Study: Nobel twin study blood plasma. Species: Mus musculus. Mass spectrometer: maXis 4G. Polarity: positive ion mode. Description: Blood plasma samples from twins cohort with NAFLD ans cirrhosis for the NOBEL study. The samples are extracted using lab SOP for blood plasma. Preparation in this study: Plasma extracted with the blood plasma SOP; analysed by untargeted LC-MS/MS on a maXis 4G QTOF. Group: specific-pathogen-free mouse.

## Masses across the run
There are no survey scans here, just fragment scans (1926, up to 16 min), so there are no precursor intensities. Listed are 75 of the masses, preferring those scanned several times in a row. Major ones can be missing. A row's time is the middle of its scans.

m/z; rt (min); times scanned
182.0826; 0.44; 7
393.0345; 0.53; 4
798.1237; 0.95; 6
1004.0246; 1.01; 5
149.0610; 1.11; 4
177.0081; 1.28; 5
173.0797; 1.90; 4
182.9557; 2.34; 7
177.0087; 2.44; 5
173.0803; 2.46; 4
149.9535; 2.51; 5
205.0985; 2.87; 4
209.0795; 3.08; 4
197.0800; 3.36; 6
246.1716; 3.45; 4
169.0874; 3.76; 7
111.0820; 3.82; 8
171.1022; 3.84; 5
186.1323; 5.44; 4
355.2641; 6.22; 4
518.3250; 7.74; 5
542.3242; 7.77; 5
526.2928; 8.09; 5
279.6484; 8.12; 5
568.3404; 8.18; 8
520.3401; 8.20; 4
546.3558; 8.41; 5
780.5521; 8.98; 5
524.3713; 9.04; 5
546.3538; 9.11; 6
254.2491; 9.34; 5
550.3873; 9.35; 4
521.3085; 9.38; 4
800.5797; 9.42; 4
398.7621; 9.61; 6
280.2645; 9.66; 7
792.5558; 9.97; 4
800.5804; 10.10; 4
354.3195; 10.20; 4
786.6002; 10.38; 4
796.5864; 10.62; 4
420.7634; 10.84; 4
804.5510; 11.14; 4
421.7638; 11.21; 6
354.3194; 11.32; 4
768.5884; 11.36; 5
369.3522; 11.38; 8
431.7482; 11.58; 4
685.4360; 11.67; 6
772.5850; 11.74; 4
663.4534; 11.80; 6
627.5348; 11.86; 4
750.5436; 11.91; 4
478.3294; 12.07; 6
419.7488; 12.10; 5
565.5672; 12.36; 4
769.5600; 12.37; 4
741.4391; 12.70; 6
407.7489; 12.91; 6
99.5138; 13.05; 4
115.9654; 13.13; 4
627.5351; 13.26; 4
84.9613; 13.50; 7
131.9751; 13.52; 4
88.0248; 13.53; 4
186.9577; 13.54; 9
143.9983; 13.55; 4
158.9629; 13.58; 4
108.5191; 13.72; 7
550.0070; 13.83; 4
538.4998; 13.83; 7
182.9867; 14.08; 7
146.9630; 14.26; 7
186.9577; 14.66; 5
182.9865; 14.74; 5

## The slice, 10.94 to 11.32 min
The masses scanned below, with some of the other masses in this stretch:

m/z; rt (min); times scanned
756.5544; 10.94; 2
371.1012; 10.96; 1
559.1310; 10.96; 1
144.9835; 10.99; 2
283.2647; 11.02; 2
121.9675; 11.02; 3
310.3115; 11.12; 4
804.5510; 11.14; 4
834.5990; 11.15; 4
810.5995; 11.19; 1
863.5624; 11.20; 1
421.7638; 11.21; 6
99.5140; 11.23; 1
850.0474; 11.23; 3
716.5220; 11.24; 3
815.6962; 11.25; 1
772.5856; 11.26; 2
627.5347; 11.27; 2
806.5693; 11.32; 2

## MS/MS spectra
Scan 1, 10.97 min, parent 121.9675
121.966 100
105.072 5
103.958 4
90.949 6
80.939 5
Reads as inorganic or metal-containing ion. (p = 0.65)

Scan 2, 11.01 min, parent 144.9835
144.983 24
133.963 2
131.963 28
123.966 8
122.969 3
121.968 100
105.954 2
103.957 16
Tentative composition C5H2N2NaS+. The call may need more than this one scan. Much of the strong signal is not assigned to this ion.

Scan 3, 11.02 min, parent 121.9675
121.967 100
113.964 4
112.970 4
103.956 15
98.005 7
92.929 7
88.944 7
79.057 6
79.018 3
Reads as inorganic or metal-containing ion. (p = 0.65)

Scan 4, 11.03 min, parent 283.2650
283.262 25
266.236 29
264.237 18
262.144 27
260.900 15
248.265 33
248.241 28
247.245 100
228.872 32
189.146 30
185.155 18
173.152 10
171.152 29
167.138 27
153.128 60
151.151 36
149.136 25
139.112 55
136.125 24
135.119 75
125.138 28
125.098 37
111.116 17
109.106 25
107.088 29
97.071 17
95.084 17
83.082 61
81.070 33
Tentative composition C18H35O2+.

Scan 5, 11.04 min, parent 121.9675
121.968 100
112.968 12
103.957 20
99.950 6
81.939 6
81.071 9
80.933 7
Reads as inorganic or metal-containing ion. (p = 0.65)

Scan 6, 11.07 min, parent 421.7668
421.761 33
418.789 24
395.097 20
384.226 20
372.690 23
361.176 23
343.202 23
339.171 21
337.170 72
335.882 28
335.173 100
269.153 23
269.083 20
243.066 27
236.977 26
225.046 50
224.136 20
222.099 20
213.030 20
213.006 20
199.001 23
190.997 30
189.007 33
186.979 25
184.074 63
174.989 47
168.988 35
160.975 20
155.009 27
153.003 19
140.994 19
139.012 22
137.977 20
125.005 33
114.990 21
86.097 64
Not annotated.

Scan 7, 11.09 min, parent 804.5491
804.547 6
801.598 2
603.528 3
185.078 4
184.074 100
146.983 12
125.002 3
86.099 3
Likely the lipid PC 38:7 (C46H78NO8P, [M+H]+). This scan alone may not settle the call. (p = 0.71).
Annotated peaks:
184.074 C5H15NO4P+

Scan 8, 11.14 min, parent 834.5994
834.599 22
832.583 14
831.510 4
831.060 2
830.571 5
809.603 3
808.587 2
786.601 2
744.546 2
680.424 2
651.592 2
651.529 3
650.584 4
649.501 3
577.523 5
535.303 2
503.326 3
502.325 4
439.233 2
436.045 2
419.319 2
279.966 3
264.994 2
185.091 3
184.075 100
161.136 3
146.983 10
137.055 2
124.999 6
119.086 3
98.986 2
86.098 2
Likely the lipid PC 40:6 (C48H84NO8P, [M+H]+). (p = 0.89).
Annotated peaks:
184.075 C5H15NO4P+
577.523 C37H69O4+
834.599 precursor

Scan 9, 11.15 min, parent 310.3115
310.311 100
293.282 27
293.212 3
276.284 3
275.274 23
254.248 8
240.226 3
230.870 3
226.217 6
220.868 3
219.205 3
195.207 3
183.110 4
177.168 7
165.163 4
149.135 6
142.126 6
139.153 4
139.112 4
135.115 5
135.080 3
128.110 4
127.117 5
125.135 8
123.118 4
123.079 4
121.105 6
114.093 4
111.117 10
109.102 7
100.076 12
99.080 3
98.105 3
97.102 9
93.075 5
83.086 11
Composition C20H40NO+; not identified further.

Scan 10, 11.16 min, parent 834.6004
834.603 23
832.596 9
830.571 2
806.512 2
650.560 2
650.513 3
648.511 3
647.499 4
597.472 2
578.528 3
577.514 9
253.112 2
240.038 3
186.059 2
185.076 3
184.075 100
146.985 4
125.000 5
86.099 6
Likely the lipid PC 40:6 (C48H84NO8P, [M+H]+). (p = 0.89).
Annotated peaks:
125.000 C2H6O4P+
184.075 C5H15NO4P+

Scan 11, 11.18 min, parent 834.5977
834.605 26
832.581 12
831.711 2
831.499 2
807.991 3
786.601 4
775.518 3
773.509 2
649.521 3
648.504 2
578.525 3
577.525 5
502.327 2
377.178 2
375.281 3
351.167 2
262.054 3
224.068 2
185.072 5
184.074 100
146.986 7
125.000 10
Likely the lipid PC 40:6 (C48H84NO8P, [M+H]+). (p = 0.90).
Annotated peaks:
146.986 C4H4O4P+
184.074 C5H15NO4P+
577.525 C37H69O4+
834.605 precursor

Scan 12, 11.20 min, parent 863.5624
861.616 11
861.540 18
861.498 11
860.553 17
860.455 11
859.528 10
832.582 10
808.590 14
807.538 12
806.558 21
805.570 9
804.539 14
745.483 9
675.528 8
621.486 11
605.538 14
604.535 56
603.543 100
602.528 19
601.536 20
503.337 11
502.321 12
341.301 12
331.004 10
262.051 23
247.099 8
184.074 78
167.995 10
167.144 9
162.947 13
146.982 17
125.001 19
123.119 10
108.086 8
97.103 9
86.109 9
No confident match or formula.

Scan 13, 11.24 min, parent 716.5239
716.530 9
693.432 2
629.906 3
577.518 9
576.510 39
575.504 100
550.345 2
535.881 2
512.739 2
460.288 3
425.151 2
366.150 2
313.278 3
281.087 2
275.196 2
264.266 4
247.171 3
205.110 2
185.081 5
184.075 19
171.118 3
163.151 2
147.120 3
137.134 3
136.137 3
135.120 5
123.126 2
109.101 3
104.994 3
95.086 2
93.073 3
Composition C39H75NO8P+; not identified further.

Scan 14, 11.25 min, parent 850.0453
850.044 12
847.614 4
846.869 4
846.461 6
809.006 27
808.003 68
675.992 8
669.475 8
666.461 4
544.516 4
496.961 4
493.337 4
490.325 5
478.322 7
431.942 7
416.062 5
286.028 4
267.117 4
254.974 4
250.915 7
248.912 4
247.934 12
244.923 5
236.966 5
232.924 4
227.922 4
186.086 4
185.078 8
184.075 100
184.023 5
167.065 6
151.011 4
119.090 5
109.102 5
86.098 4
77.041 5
Mass differences fit C3H6 to 808.003.

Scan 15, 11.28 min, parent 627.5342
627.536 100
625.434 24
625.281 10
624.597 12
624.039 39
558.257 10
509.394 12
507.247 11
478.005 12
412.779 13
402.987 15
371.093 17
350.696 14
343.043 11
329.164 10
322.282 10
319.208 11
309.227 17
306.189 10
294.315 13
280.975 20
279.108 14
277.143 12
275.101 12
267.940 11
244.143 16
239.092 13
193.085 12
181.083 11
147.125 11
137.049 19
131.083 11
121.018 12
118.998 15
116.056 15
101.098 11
No annotation.

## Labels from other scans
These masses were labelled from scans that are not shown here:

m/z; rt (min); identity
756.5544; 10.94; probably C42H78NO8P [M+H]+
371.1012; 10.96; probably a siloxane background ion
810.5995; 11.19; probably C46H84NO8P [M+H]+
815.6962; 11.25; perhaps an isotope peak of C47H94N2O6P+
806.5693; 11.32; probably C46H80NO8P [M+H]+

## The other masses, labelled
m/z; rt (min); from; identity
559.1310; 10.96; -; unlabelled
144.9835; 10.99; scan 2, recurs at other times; tentatively C5H2N2NaS+ (the spectrum may be mixed) (perhaps background, or a peak's tail)
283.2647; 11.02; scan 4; tentatively C18H35O2+
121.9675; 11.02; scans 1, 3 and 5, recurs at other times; probably an inorganic or metal-containing ion (perhaps background, or a peak's tail)
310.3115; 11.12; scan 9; probably C20H40NO+
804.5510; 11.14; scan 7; likely PC 38:7, C46H78NO8P [M+H]+
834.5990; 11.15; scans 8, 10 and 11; likely PC 40:6, C48H84NO8P [M+H]+
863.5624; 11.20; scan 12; unlabelled
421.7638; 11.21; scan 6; unlabelled
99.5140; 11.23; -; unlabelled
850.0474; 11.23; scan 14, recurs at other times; unlabelled (perhaps background, or a peak's tail)
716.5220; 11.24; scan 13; probably C39H75NO8P+
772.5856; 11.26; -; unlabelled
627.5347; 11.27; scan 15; unlabelled